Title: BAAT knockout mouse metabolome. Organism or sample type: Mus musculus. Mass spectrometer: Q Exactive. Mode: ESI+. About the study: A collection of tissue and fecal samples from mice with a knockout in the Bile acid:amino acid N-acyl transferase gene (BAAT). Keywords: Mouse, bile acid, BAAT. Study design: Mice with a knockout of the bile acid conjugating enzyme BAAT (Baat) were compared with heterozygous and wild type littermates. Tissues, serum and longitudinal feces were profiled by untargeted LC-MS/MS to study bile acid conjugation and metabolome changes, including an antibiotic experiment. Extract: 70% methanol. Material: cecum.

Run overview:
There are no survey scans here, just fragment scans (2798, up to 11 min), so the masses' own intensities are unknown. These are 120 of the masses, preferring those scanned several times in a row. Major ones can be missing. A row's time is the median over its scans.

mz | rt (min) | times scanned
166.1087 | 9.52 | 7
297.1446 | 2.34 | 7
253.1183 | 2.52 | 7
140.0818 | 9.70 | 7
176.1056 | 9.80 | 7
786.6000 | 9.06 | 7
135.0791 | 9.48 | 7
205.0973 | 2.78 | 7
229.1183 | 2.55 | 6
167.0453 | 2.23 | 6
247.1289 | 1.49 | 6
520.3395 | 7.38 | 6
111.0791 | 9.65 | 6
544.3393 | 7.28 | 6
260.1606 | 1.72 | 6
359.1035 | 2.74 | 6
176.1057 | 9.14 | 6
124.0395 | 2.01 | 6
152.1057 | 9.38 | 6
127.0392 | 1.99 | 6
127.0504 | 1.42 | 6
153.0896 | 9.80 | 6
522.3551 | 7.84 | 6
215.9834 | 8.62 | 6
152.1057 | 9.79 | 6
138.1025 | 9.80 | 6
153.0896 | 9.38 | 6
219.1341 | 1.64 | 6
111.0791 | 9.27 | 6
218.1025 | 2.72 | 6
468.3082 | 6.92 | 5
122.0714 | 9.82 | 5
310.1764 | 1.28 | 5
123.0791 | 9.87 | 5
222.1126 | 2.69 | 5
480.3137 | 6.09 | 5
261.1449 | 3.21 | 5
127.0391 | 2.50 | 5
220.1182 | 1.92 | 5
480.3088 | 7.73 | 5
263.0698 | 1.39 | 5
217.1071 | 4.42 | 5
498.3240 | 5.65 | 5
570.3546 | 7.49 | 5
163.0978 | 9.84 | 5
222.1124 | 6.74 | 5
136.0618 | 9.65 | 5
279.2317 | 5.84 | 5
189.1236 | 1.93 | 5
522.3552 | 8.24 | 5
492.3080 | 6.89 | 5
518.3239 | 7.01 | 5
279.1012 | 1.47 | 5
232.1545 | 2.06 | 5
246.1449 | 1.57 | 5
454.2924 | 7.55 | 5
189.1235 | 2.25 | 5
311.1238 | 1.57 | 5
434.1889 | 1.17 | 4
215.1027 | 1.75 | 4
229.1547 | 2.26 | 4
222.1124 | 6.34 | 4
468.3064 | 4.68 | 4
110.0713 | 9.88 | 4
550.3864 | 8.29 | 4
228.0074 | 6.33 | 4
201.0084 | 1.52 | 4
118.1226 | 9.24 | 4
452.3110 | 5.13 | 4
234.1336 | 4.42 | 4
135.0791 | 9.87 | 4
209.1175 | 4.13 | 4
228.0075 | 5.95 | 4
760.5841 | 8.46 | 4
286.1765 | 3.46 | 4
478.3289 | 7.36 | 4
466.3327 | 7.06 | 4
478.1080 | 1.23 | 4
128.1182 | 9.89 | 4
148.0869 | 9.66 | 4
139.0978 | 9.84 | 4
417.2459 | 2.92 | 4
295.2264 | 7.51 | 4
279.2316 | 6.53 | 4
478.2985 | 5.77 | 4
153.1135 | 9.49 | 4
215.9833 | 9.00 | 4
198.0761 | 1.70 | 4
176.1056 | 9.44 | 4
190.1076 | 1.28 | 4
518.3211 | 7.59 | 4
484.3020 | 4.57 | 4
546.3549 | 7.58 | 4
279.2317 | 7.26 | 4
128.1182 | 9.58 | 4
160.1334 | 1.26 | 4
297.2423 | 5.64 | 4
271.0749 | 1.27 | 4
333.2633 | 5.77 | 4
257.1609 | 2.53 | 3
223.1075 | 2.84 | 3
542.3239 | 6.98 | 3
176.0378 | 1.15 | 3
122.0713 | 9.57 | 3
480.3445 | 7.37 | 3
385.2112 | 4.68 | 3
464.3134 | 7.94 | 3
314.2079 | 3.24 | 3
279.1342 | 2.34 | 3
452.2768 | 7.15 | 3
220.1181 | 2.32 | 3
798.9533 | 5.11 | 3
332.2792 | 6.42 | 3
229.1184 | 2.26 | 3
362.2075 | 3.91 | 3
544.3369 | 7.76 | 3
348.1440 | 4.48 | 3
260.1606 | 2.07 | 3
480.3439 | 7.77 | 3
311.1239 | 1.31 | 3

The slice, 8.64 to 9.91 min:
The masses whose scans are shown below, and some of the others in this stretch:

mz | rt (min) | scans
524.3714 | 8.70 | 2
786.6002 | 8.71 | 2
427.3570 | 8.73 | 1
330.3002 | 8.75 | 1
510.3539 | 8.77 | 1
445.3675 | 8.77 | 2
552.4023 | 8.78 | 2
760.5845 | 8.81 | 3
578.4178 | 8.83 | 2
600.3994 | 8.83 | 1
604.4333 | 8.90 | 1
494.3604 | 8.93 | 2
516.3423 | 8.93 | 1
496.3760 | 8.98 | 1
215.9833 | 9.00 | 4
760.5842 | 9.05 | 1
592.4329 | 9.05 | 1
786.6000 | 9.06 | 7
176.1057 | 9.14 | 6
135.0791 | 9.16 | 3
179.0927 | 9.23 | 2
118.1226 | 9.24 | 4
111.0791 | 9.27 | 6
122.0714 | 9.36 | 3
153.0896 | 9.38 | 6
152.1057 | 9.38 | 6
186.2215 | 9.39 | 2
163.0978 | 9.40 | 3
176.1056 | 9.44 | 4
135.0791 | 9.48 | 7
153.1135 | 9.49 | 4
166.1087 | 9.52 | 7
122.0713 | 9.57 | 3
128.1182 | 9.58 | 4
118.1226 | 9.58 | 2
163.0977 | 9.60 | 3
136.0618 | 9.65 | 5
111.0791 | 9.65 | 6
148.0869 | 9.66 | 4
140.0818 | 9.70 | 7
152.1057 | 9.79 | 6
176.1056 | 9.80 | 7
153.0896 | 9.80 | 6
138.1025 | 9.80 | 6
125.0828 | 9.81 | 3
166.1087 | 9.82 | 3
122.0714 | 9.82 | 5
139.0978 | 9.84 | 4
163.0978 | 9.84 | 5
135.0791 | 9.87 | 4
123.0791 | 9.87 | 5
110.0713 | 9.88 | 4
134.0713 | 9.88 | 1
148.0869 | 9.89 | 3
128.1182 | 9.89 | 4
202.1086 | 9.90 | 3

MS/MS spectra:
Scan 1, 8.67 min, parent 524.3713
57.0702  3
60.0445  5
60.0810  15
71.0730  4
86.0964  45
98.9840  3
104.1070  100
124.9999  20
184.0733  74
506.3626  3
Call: LPC 18:0, C26H54NO7P, [M+H]+; lysophosphatidylcholine by its class-specific fragments.
Peak assignments:
  m/z 184.0733 C5H15NO4P+
  m/z 124.9999 C2H6O4P+
  m/z 104.1070 C5H14NO+
  m/z 86.0964 C5H12N+
  m/z 60.0810 C3H10N+
  m/z 60.0445 C2H6NO+

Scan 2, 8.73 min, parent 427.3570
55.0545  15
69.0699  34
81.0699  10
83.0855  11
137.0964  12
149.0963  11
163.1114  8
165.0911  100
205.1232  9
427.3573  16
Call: Composition C29H47O2+; not identified further. Confidence 0.99. Likely class: Prenol lipids.
Peak assignments:
  m/z 427.3573 C29H47O2+ (precursor)
  m/z 205.1232 C13H17O2+
  m/z 165.0911 C10H13O2+
  m/z 163.1114 C11H15O+
  m/z 149.0963 C10H13O+
  m/z 137.0964 C9H13O+
  m/z 83.0855 C6H11+
  m/z 81.0699 C6H9+
  m/z 69.0699 C5H9+
  m/z 55.0545 C4H7+

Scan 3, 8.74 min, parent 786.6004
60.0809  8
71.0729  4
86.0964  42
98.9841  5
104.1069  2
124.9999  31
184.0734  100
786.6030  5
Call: Lipid: PC 36:2 (C44H84NO8P, [M+H]+). Sum composition; the individual chains are not resolved.
Peak assignments:
  m/z 786.6030 C44H85NO8P+ (precursor)
  m/z 184.0734 C5H15NO4P+
  m/z 124.9999 C2H6O4P+
  m/z 98.9841 H4O4P+
  m/z 86.0964 C5H12N+
  m/z 60.0809 C3H10N+

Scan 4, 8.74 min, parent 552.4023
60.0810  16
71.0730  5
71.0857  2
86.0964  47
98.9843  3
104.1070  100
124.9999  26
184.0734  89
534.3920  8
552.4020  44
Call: Lipid: LPC 20:0 (C28H58NO7P, [M+H]+).
Peak assignments:
  m/z 552.4020 C28H59NO7P+ (precursor)
  m/z 534.3920 C28H57NO6P+ (H2O lost)
  m/z 184.0734 C5H15NO4P+
  m/z 124.9999 C2H6O4P+
  m/z 104.1070 C5H14NO+
  m/z 86.0964 C5H12N+
  m/z 60.0810 C3H10N+

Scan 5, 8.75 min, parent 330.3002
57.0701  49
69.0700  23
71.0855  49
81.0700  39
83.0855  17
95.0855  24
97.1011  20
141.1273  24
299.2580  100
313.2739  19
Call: Composition C19H40NO3+; not identified further. Confidence 1.00. Likely class: Fatty Acyls.
Peak assignments:
  m/z 313.2739 C19H37O3+ (NH3 lost)
  m/z 299.2580 C18H35O3+ (CH5N lost)
  m/z 141.1273 C9H17O+
  m/z 97.1011 C7H13+
  m/z 95.0855 C7H11+
  m/z 83.0855 C6H11+
  m/z 81.0700 C6H9+
  m/z 71.0855 C5H11+
  m/z 69.0700 C5H9+
  m/z 57.0701 C4H9+

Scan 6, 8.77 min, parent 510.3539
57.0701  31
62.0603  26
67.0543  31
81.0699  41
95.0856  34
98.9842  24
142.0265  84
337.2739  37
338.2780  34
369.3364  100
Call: LPE 20:0, C25H52NO7P, [M+H]+; lysophosphatidylethanolamine by its class-specific fragments.
Peak assignments:
  m/z 369.3364 C23H45O3+
  m/z 142.0265 C2H9NO4P+
  m/z 98.9842 H4O4P+
  m/z 95.0856 C7H11+
  m/z 81.0699 C6H9+
  m/z 67.0543 C5H7+
  m/z 62.0603 C2H8NO+
  m/z 57.0701 C4H9+

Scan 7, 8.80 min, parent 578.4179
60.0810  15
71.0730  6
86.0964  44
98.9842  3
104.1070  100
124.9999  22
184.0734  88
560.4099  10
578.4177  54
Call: LPC 22:1, C30H60NO7P, [M+H]+; lysophosphatidylcholine by its class-specific fragments.
Peak assignments:
  m/z 578.4177 C30H61NO7P+ (precursor)
  m/z 184.0734 C5H15NO4P+
  m/z 124.9999 C2H6O4P+
  m/z 104.1070 C5H14NO+
  m/z 86.0964 C5H12N+
  m/z 60.0810 C3H10N+

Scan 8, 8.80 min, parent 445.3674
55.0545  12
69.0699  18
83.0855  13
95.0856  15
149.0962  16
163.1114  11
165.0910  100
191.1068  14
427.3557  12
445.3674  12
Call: Composition C29H49O3+; not identified further. Confidence 1.00. Likely class: Prenol lipids.
Peak assignments:
  m/z 445.3674 C29H49O3+ (precursor)
  m/z 427.3557 C29H47O2+ (H2O lost)
  m/z 191.1068 C12H15O2+
  m/z 165.0910 C10H13O2+
  m/z 163.1114 C11H15O+
  m/z 149.0962 C10H13O+
  m/z 95.0856 C7H11+
  m/z 83.0855 C6H11+
  m/z 69.0699 C5H9+
  m/z 55.0545 C4H7+

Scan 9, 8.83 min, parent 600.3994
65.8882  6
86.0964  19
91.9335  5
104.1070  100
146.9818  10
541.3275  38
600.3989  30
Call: Comes out with scan 7, and the two masses fit one molecule, C30H60NO7P, as [M+H]+ there and [M+Na]+ here. The ion is then C30H60NNaO7P+.
Peak assignments:
  m/z 600.3989 C30H60NNaO7P+ (precursor)
  m/z 541.3275 C27H51NaO7P+ (C3H9N lost)
  m/z 146.9818 C2H5NaO4P+
  m/z 104.1070 C5H14NO+
  m/z 86.0964 C5H12N+

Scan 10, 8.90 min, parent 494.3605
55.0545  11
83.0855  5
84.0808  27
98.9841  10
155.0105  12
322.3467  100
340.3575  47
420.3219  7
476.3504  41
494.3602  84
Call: [M+H]+ of C25H52NO6P. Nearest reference: LPE O-20:1; the fit is partial. Belongs to ether lysophosphatidylethanolamine.
Peak assignments:
  m/z 494.3602 C25H53NO6P+ (precursor)
  m/z 340.3575 C22H46NO+
  m/z 322.3467 C22H44N+
  m/z 155.0105 C3H8O5P+
  m/z 84.0808 C5H10N+

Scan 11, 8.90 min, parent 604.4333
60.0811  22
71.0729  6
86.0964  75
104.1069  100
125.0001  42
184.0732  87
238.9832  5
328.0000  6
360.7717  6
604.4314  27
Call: LPC 24:2, C32H62NO7P, [M+H]+; lysophosphatidylcholine by its class-specific fragments.
Peak assignments:
  m/z 604.4314 C32H63NO7P+ (precursor)
  m/z 184.0732 C5H15NO4P+
  m/z 125.0001 C2H6O4P+
  m/z 104.1069 C5H14NO+
  m/z 86.0964 C5H12N+
  m/z 60.0811 C3H10N+

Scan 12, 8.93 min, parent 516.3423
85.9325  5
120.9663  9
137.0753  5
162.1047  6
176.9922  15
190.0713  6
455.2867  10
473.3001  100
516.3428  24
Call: Elutes with scan 10, and together they fit one molecule, C25H52NO6P, as [M+H]+ there and [M+Na]+ here. Probably LPE O-20:1, C25H52NO6P, as [M+Na]+. Confidence 0.72.
Peak assignments:
  m/z 516.3428 C25H52NNaO6P+ (precursor)
  m/z 473.3001 C23H47NaO6P+ (C2H5N lost)
  m/z 176.9922 C3H7NaO5P+

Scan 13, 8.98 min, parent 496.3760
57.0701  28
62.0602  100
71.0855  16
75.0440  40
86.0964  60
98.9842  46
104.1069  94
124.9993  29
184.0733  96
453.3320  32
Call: Composition C25H55NO6P+; not identified further. Confidence 1.00. Likely class: Glycerophospholipids.
Peak assignments:
  m/z 184.0733 C5H15NO4P+
  m/z 124.9993 C2H6O4P+
  m/z 104.1069 C5H14NO+
  m/z 98.9842 H4O4P+
  m/z 86.0964 C5H12N+
  m/z 75.0440 C3H7O2+
  m/z 71.0855 C5H11+
  m/z 62.0602 C2H8NO+
  m/z 57.0701 C4H9+

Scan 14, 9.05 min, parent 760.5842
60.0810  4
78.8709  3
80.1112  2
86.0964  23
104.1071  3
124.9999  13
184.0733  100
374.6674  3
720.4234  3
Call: Fragments are those of a phosphatidylcholine. Mass fits PC 34:1, C42H82NO8P, as [M+H]+. Sum composition; the individual chains are not resolved.
Peak assignments:
  m/z 184.0733 C5H15NO4P+
  m/z 124.9999 C2H6O4P+
  m/z 86.0964 C5H12N+
  m/z 60.0810 C3H10N+

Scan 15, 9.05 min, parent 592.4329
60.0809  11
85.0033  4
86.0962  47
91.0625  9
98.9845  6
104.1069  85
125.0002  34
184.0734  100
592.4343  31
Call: LPC 23:1, C31H62NO7P, [M+H]+; lysophosphatidylcholine by its class-specific fragments.
Peak assignments:
  m/z 592.4343 C31H63NO7P+ (precursor)
  m/z 184.0734 C5H15NO4P+
  m/z 125.0002 C2H6O4P+
  m/z 104.1069 C5H14NO+
  m/z 98.9845 H4O4P+
  m/z 86.0962 C5H12N+
  m/z 60.0809 C3H10N+

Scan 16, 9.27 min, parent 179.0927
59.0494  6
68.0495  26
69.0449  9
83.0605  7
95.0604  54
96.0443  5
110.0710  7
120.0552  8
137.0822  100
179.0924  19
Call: Ion C8H11N4O+, likely [M+H]+ of C8H10N4O; structure open. Confidence 0.90.
Peak assignments:
  m/z 179.0924 C8H11N4O+ (precursor)
  m/z 137.0822 C6H9N4+ (C2H2O lost)
  m/z 120.0552 C6H6N3+ (C2H5NO lost)
  m/z 110.0710 C5H8N3+ (C3H3NO lost)
  m/z 96.0443 C5H6NO+ (C3H5N3 lost)
  m/z 95.0604 C5H7N2+ (C3H4N2O lost)
  m/z 83.0605 C4H7N2+ (C4H4N2O lost)
  m/z 69.0449 C3H5N2+
  m/z 68.0495 C4H6N+
  m/z 59.0494 C3H7O+

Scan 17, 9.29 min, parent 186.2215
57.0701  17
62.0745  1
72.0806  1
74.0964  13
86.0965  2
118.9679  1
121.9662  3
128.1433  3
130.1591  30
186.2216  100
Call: Composition C12H28N+; not identified further. Confidence 1.00. Likely class: Organonitrogen compounds.
Peak assignments:
  m/z 186.2216 C12H28N+ (precursor)
  m/z 130.1591 C8H20N+ (C4H8 lost)
  m/z 128.1433 C8H18N+ (C4H10 lost)
  m/z 86.0965 C5H12N+
  m/z 74.0964 C4H12N+
  m/z 72.0806 C4H10N+
  m/z 57.0701 C4H9+

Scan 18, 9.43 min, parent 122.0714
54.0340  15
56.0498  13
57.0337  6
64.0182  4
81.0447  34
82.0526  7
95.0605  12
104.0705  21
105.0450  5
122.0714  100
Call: Composition C6H8N3+; not identified further. Confidence 1.00.
Peak assignments:
  m/z 122.0714 C6H8N3+ (precursor)
  m/z 105.0450 C6H5N2+ (NH3 lost)
  m/z 95.0605 C5H7N2+ (HCN lost)
  m/z 81.0447 C4H5N2+ (C2H3N lost)
  m/z 64.0182 C4H2N+ (C2H6N2 lost)
  m/z 56.0498 C3H6N+ (C3H2N2 lost)
  m/z 54.0340 C3H4N+ (C3H4N2 lost)

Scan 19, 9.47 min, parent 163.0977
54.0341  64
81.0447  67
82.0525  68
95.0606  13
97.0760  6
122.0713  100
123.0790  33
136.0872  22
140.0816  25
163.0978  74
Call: Composition C8H11N4+; not identified further. Confidence 1.00.
Peak assignments:
  m/z 163.0978 C8H11N4+ (precursor)
  m/z 136.0872 C7H10N3+ (HCN lost)
  m/z 123.0790 C6H9N3+•
  m/z 122.0713 C6H8N3+ (C2H3N lost)
  m/z 97.0760 C5H9N2+ (C3H2N2 lost)
  m/z 95.0606 C5H7N2+ (C3H4N2 lost)
  m/z 81.0447 C4H5N2+ (C4H6N2 lost)
  m/z 54.0341 C3H4N+

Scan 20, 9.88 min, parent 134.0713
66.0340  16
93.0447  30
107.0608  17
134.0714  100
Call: Composition C7H8N3+; not identified further. Confidence 1.00.
Peak assignments:
  m/z 134.0714 C7H8N3+ (precursor)
  m/z 107.0608 C6H7N2+ (HCN lost)
  m/z 93.0447 C5H5N2+ (C2H3N lost)
  m/z 66.0340 C4H4N+ (C3H4N2 lost)

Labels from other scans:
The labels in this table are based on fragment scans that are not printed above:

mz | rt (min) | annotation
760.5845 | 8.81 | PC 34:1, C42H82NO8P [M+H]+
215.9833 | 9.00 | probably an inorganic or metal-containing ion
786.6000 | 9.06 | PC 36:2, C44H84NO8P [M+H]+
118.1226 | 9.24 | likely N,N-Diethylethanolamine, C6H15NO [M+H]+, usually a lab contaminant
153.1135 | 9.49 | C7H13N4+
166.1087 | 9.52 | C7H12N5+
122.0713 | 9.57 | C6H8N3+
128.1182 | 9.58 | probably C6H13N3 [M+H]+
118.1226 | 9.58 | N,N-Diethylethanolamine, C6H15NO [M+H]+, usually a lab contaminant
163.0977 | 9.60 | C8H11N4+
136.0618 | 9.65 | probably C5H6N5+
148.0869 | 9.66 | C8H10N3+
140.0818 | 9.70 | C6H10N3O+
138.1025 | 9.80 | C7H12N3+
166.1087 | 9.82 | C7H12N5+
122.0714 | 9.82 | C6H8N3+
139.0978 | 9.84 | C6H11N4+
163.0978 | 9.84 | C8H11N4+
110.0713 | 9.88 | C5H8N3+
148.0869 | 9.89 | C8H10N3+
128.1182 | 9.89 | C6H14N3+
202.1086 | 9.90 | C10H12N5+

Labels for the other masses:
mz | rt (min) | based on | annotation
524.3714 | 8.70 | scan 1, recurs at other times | LPC 18:0, C26H54NO7P [M+H]+ (perhaps background, or a peak's tail)
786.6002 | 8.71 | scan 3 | PC 36:2, C44H84NO8P [M+H]+
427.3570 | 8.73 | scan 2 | C29H47O2+
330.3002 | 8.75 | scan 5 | C19H40NO3+
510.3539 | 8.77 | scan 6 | LPE 20:0, C25H52NO7P [M+H]+
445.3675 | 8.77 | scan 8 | C29H49O3+
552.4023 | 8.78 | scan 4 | LPC 20:0, C28H58NO7P [M+H]+
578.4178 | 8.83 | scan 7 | LPC 22:1, C30H60NO7P [M+H]+
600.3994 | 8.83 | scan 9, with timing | probably [M+Na]+ of the molecule that gives 578.4178 (LPC 22:1)
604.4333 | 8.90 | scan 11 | LPC 24:2, C32H62NO7P [M+H]+
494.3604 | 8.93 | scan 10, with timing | probably [M+H]+ of the molecule that gives 516.3423 (likely LPE O-20:1)
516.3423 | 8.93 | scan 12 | likely LPE O-20:1, C25H52NO6P [M+Na]+
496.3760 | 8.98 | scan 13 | C25H55NO6P+
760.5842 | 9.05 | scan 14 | PC 34:1, C42H82NO8P [M+H]+
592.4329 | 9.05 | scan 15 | LPC 23:1, C31H62NO7P [M+H]+
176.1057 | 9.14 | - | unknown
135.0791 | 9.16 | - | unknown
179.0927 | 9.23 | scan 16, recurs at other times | probably C8H10N4O [M+H]+ (perhaps background, or a peak's tail)
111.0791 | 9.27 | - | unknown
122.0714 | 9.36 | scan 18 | C6H8N3+
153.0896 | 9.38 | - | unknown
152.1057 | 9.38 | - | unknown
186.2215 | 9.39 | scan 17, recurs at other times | C12H28N+ (perhaps background, or a peak's tail)
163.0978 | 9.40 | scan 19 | C8H11N4+
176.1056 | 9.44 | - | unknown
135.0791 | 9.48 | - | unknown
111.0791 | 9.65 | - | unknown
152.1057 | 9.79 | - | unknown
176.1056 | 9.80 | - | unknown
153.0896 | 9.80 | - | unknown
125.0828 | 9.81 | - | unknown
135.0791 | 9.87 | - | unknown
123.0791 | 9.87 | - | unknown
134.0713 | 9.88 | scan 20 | C7H8N3+

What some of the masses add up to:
- At 8.83 min, 2 masses probably come from one molecule, LPC 22:1 (C30H60NO7P): 578.4178 [M+H]+ and 600.3994 [M+Na]+.
- At 8.93 min, 2 masses probably come from one molecule, likely LPE O-20:1 (C25H52NO6P): 516.3423 [M+Na]+ and 494.3604 [M+H]+.